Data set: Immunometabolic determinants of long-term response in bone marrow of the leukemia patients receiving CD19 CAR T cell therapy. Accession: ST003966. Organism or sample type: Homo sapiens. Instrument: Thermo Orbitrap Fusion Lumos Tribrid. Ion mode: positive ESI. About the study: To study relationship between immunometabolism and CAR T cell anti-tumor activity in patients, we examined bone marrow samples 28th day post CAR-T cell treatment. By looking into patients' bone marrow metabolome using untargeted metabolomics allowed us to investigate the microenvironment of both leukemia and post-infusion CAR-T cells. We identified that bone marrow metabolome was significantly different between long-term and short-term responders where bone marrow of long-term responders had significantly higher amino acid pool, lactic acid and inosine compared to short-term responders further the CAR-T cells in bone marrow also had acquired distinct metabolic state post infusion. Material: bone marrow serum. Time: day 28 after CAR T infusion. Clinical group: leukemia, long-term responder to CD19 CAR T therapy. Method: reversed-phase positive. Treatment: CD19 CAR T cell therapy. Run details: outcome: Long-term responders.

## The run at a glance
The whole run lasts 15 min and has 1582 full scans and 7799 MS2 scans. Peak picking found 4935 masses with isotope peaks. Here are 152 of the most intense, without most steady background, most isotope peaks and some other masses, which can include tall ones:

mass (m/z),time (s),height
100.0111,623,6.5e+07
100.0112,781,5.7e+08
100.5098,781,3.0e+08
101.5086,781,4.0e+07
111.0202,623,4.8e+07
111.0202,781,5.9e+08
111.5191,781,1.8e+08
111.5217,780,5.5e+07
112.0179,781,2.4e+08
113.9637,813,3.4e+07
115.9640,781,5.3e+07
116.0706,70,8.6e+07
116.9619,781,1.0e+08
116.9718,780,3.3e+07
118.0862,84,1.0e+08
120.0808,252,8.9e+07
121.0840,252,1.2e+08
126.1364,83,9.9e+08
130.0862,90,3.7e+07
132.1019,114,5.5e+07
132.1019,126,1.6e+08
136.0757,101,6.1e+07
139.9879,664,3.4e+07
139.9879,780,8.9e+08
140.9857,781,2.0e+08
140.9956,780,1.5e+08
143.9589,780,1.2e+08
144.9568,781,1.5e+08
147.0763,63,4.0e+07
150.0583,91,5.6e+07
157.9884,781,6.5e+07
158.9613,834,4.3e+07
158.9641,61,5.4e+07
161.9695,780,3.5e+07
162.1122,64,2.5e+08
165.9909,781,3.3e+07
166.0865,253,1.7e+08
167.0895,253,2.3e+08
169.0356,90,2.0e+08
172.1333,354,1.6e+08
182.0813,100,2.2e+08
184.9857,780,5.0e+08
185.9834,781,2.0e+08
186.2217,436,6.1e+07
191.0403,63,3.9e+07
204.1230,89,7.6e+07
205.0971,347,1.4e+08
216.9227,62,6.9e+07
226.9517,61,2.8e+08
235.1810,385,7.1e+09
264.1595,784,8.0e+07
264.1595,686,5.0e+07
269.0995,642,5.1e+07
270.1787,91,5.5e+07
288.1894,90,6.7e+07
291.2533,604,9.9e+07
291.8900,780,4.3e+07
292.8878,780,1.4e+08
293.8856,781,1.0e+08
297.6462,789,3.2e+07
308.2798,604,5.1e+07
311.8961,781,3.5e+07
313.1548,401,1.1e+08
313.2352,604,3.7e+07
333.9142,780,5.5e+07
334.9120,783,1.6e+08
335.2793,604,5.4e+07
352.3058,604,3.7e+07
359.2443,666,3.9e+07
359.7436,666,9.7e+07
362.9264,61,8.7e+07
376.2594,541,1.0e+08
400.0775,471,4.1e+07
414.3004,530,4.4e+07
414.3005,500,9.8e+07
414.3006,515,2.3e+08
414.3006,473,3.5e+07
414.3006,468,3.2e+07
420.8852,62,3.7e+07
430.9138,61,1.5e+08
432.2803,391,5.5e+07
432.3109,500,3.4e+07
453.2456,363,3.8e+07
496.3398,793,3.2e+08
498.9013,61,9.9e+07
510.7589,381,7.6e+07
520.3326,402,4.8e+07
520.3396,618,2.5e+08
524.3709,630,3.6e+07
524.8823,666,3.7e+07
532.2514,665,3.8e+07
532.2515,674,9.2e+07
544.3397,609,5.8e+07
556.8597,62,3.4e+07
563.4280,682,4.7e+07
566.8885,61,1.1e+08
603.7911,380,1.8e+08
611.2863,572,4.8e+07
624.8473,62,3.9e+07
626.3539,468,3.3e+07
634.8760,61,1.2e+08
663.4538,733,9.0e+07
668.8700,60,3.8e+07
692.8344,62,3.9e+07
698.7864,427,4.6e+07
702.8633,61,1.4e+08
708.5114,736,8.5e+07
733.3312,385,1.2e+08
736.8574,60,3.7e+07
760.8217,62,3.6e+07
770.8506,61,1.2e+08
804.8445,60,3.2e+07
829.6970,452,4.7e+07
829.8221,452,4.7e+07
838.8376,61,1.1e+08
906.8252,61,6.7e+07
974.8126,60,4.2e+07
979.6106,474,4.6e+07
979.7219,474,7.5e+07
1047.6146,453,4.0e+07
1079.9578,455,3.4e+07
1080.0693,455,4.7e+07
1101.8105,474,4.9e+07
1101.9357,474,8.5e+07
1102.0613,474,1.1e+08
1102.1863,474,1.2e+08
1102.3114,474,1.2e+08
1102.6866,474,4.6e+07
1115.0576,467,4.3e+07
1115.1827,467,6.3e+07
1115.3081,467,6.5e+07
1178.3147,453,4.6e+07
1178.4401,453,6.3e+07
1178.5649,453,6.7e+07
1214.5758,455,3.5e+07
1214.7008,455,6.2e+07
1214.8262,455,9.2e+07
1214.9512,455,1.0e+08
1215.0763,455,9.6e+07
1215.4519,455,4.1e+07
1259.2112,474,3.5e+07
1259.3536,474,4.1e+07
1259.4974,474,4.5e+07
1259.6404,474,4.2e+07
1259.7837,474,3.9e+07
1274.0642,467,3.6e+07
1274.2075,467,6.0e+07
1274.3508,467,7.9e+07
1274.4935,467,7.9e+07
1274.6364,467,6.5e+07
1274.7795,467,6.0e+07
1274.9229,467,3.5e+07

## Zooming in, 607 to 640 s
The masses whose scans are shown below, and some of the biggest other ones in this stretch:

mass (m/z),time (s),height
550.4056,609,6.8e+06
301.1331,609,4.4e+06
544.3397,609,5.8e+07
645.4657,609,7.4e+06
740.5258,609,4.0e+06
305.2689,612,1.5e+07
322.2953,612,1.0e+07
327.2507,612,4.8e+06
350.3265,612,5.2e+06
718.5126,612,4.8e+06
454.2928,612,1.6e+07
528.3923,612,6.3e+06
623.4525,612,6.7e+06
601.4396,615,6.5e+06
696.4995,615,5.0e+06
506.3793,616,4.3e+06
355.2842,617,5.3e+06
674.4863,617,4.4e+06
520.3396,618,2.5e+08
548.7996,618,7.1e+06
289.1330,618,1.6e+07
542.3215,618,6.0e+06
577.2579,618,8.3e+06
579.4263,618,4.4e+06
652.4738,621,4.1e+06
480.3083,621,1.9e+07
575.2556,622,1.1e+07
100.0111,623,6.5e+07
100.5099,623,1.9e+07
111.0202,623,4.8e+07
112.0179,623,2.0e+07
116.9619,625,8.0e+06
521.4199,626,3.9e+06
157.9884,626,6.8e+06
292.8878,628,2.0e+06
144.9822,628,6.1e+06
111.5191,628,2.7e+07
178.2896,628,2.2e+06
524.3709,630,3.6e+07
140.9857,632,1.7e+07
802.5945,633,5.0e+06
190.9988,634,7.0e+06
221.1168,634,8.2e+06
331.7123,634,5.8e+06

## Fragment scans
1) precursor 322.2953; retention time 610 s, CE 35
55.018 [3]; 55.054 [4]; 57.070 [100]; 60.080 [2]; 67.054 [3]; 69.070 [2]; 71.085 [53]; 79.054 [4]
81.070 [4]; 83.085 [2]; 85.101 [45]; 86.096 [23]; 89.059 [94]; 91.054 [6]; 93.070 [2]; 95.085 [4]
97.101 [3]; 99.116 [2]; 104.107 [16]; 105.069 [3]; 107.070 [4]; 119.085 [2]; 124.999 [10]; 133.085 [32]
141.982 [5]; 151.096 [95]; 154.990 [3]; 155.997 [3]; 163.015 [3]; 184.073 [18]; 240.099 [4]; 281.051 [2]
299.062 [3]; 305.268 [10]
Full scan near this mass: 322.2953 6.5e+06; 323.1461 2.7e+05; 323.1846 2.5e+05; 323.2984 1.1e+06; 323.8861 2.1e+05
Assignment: Ion formula C17H40NO4+; adduct and structure open. Likely class: Organooxygen compounds.
Fragment ions:
57.070 C4H9+
71.085 C5H11+
79.054 C6H7+
85.101 C6H13+
91.054 C7H7+
151.096 C6H15O4+
305.268 C17H37O4+ (loss of NH3)

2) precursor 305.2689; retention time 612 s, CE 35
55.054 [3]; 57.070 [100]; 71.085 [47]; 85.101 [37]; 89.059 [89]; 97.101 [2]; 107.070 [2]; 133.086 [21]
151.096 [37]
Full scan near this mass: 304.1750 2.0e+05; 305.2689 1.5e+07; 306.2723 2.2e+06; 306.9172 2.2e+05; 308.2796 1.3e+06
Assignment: Appears at about the same time as scan 1, and together they fit one molecule, C17H36O4, as [M+NH4]+ there and [M+H]+ here. Tentatively 2-[2-(2-undecoxyethoxy)ethoxy]ethanol, CCCCCCCCCCCOCCOCCOCCO or a related isomer (C17H36O4, [M+H]+). Likely class: Organooxygen compounds.
Fragment ions:
57.070 C4H9+
71.085 C5H11+
85.101 C6H13+
151.096 C6H15O4+
Structure candidates for C17H36O4 [M+H]+, most likely first:
2-[2-(2-undecoxyethoxy)ethoxy]ethanol, CCCCCCCCCCCOCCOCCOCCO 0.43
2-[2-[2-(2-methyldecoxy)ethoxy]ethoxy]ethanol, CCCCCCCCC(C)COCCOCCOCCO 0.04
other 0.53

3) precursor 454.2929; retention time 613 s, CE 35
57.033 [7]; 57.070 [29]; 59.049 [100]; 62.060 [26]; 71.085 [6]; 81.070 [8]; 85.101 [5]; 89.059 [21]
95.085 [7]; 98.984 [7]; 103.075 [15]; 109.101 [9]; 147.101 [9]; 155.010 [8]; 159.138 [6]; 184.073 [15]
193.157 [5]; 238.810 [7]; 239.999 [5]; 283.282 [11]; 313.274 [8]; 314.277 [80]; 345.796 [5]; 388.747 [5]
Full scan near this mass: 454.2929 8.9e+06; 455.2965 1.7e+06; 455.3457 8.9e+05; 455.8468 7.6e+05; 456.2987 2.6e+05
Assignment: Ion formula C21H45NO7P+; adduct and structure open. Likely class: Glycerophospholipids.
Fragment ions:
57.033 C3H5O+
57.070 C4H9+
59.049 C3H7O+
62.060 C2H8NO+
71.085 C5H11+
81.070 C6H9+
85.101 C6H13+
89.059 C4H9O2+
95.085 C7H11+
98.984 H4O4P+
103.075 C5H11O2+
109.101 C8H13+
147.101 C7H15O3+
155.010 C3H8O5P+
159.138 C9H19O2+
184.073 C5H15NO4P+

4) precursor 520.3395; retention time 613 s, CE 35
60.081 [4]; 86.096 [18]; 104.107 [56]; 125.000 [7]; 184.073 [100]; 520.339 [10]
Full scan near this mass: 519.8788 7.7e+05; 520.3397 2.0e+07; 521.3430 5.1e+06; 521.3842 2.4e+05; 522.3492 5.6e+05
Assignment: LPC 18:2, C26H50NO7P, [M+H]+; lysophosphatidylcholine by its class-specific fragments.
Fragment ions:
60.081 C3H10N+
86.096 C5H12N+
104.107 C5H14NO+
125.000 C2H6O4P+
184.073 C5H15NO4P+
520.339 precursor

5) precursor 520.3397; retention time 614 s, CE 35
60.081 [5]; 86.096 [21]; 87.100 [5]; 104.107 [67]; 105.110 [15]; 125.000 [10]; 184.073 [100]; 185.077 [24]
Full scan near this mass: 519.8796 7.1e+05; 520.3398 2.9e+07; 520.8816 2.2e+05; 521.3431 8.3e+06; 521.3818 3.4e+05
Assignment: Lipid: LPC 18:2 (C26H50NO7P, [M+H]+).
Fragment ions:
60.081 C3H10N+
86.096 C5H12N+
104.107 C5H14NO+
125.000 C2H6O4P+
184.073 C5H15NO4P+

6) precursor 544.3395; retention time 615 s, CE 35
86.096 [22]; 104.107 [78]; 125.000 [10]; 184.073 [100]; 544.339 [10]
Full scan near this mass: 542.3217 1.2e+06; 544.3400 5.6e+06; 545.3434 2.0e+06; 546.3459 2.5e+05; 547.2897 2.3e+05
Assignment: Fragments are those of a lysophosphatidylcholine. Mass fits LPC 20:4, C28H50NO7P, as [M+H]+.
Fragment ions:
86.096 C5H12N+
104.107 C5H14NO+
125.000 C2H6O4P+
184.073 C5H15NO4P+
544.339 precursor

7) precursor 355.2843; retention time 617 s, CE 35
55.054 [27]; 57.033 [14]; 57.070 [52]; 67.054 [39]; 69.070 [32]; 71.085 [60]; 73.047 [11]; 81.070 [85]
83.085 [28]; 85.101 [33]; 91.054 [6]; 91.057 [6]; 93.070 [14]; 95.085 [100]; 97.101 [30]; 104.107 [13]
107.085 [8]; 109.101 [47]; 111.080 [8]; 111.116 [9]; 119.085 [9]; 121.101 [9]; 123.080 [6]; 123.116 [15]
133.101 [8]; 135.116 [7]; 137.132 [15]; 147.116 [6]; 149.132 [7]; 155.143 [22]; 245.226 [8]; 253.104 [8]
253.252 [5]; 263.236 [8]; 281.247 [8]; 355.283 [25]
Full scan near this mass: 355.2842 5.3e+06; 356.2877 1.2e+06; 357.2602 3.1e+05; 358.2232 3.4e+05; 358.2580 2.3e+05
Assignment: Ion formula C21H39O4+; adduct and structure open.
Fragment ions:
55.054 C4H7+
57.033 C3H5O+
57.070 C4H9+
67.054 C5H7+
69.070 C5H9+
71.085 C5H11+
81.070 C6H9+
83.085 C6H11+
85.101 C6H13+
91.054 C7H7+
93.070 C7H9+
95.085 C7H11+
97.101 C7H13+
107.085 C8H11+
109.101 C8H13+
111.080 C7H11O+
111.116 C8H15+
119.085 C9H11+
121.101 C9H13+
123.080 C8H11O+
123.116 C9H15+
133.101 C10H13+
135.116 C10H15+
137.132 C10H17+
147.116 C11H15+
149.132 C11H17+
155.143 C10H19O+
245.226 C18H29+
253.252 C17H33O+
263.236 C18H31O+ (loss of C3H8O3)
281.247 C18H33O2+ (loss of C3H6O2)
355.283 precursor

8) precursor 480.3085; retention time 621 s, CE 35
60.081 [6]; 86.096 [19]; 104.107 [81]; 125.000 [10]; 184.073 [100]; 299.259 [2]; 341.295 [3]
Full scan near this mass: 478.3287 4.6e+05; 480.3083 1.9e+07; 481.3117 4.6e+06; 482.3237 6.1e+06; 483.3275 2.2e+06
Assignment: LPC 15:1, C23H46NO7P, [M+H]+; lysophosphatidylcholine by its class-specific fragments.
Fragment ions:
60.081 C3H10N+
86.096 C5H12N+
104.107 C5H14NO+
125.000 C2H6O4P+
184.073 C5H15NO4P+

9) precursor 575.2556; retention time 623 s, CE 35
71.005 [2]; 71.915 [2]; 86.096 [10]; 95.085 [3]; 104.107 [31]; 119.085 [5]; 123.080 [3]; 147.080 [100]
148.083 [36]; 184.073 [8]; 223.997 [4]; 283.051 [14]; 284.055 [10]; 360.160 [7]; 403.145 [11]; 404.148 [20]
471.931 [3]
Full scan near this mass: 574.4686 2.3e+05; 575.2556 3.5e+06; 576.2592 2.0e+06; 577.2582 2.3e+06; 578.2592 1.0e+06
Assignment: Small ions: 104.107 C5H14NO+, 86.096 C5H12N+. Commonly read as 104.107 (choline), though other structures fit. Formula: undetermined. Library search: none.

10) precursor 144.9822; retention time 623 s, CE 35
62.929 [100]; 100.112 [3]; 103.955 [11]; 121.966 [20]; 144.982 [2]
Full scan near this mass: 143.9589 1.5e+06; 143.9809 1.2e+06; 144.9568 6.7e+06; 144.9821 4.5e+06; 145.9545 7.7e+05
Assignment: Reads as inorganic or metal-containing ion. The spectrum may be mixed.

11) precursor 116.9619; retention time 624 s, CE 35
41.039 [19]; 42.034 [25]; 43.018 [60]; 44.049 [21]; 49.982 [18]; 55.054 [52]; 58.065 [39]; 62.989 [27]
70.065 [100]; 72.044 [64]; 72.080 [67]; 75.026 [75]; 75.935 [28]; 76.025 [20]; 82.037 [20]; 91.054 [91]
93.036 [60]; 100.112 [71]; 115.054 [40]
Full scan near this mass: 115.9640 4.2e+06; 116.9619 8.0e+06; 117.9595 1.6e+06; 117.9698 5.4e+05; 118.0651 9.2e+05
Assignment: Formula: undetermined. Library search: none.

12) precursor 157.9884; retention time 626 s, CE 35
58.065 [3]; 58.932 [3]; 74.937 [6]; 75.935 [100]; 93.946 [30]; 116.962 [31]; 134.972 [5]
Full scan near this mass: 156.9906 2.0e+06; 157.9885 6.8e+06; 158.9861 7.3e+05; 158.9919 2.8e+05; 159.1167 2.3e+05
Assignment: Reads as inorganic or metal-containing ion.

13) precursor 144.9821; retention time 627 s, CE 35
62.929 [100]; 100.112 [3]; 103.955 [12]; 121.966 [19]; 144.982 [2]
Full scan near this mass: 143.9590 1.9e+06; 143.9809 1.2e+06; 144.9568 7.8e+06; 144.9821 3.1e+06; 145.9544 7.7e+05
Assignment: Reads as inorganic or metal-containing ion. The spectrum may be mixed.

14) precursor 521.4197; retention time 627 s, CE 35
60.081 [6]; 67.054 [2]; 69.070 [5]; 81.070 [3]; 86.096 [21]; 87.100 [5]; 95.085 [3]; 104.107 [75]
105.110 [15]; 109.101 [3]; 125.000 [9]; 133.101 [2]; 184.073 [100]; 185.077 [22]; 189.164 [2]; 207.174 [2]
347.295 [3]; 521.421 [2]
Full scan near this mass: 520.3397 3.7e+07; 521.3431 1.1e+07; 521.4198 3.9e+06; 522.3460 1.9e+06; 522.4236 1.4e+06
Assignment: Small ions: 104.107 C5H14NO+, 86.096 C5H12N+, 69.070 C5H9+, 60.081 C3H10N+. Commonly read as 104.107 (choline), though other structures fit. Formula: undetermined. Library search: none. The spectrum may be mixed.

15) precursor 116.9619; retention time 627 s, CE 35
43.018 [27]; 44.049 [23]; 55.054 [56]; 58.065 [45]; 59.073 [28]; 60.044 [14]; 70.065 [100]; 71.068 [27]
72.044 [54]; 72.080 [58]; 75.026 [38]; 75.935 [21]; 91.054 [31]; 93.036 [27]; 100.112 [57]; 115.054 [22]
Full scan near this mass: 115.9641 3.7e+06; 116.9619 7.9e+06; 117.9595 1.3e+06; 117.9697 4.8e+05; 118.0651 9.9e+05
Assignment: Formula: undetermined. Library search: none.

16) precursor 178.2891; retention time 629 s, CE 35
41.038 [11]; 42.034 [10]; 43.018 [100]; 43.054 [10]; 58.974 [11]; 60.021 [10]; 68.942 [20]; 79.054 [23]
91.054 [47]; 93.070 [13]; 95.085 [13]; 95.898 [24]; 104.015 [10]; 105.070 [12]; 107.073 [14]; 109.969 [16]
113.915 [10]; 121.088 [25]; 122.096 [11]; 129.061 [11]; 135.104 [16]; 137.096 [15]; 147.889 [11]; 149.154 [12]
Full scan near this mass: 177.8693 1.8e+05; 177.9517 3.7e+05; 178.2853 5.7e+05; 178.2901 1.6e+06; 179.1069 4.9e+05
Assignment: Formula: undetermined. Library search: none.

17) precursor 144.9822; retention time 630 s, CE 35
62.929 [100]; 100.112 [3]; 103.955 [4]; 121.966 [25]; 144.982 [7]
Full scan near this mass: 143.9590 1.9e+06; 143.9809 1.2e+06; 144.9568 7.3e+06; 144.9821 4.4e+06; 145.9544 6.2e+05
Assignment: Reads as inorganic or metal-containing ion. The spectrum may be mixed.

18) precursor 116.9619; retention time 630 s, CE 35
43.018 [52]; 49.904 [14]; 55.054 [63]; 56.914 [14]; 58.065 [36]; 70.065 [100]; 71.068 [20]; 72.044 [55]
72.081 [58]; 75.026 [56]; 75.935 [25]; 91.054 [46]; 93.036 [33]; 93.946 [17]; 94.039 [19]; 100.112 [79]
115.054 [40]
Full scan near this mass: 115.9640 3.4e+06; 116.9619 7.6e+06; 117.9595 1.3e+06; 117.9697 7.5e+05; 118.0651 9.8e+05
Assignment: Formula: undetermined. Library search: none.

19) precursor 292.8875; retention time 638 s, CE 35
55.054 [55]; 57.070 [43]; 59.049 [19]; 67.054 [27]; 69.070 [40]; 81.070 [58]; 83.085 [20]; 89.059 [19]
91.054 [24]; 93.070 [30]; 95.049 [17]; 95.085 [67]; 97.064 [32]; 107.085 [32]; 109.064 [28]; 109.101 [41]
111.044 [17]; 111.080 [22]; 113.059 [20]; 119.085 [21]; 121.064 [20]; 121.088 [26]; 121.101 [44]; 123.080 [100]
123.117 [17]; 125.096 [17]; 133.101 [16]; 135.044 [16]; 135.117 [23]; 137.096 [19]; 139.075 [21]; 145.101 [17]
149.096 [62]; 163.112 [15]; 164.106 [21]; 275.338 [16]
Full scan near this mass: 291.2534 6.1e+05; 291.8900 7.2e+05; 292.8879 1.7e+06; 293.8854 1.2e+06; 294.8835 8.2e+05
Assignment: Small ions: 91.054 C7H7+, 89.059 C4H9O2+, 83.085 C6H11+, 81.070 C6H9+, 69.070 C5H9+, 67.054 C5H7+, 59.049 C3H7O+, 57.070 C4H9+, 55.054 C4H7+. Commonly read as 91.054 (benzyl or tropylium), 89.059 (polyethylene glycol unit), though other structures fit. Formula: undetermined. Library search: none.

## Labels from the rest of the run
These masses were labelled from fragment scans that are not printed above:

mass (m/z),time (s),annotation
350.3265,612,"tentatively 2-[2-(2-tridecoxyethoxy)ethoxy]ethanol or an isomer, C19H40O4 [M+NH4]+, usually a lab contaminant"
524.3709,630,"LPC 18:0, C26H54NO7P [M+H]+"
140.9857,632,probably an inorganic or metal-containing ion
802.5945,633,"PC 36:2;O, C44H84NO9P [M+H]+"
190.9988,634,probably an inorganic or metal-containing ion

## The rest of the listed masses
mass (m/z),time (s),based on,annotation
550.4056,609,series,"probably an ethoxylated polymer, in a series with steps of C2H4O"
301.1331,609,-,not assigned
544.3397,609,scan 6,"LPC 20:4, C28H50NO7P [M+H]+"
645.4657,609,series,"probably an ethoxylated polymer, in a series with steps of C2H4O"
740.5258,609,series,"probably an ethoxylated polymer, in a series with steps of C2H4O"
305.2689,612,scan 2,"tentatively 2-[2-(2-undecoxyethoxy)ethoxy]ethanol or an isomer, C17H36O4 [M+H]+, usually a lab contaminant"
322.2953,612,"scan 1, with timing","probably [M+NH4]+ of the molecule that gives 305.2689 (tentatively 2-[2-(2-undecoxyethoxy)ethoxy]ethanol or an isomer), usually a lab contaminant"
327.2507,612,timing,"probably [M+Na]+ of the molecule that gives 305.2689 (tentatively 2-[2-(2-undecoxyethoxy)ethoxy]ethanol or an isomer), usually a lab contaminant"
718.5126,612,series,"probably an ethoxylated polymer, in a series with steps of C2H4O"
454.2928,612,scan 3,C21H45NO7P+
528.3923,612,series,"probably an ethoxylated polymer, in a series with steps of C2H4O"
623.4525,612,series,"probably an ethoxylated polymer, in a series with steps of C2H4O"
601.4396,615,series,"probably an ethoxylated polymer, in a series with steps of C2H4O"
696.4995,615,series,"probably an ethoxylated polymer, in a series with steps of C2H4O"
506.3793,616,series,"probably an ethoxylated polymer, in a series with steps of C2H4O"
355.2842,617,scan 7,C21H39O4+
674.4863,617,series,"probably an ethoxylated polymer, in a series with steps of C2H4O"
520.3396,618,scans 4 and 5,"LPC 18:2, C26H50NO7P [M+H]+"
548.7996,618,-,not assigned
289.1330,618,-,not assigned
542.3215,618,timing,probably [M+Na]+ of the molecule that gives 520.3396 (LPC 18:2)
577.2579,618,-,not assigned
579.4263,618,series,"probably an ethoxylated polymer, in a series with steps of C2H4O"
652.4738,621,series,"probably an ethoxylated polymer, in a series with steps of C2H4O"
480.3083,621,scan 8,"LPC 15:1, C23H46NO7P [M+H]+"
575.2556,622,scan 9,not assigned
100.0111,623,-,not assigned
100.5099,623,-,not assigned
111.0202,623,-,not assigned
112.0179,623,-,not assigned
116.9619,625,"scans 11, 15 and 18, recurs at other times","not assigned (perhaps background, or a peak's tail)"
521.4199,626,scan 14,not assigned
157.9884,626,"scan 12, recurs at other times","probably an inorganic or metal-containing ion (perhaps background, or a peak's tail)"
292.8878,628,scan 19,not assigned
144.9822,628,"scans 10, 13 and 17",probably an inorganic or metal-containing ion
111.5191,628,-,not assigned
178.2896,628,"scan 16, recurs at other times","not assigned (perhaps background, or a peak's tail)"
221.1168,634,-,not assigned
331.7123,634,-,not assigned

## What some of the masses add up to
- At 612 s, 3 masses probably come from one molecule, tentatively 2-[2-(2-undecoxyethoxy)ethoxy]ethanol or an isomer (C17H36O4), usually a lab contaminant: 305.2689 [M+H]+, 327.2507 [M+Na]+ and 322.2953 [M+NH4]+.
- At 618 s, 2 masses probably come from one molecule, LPC 18:2 (C26H50NO7P): 520.3396 [M+H]+ and 542.3215 [M+Na]+.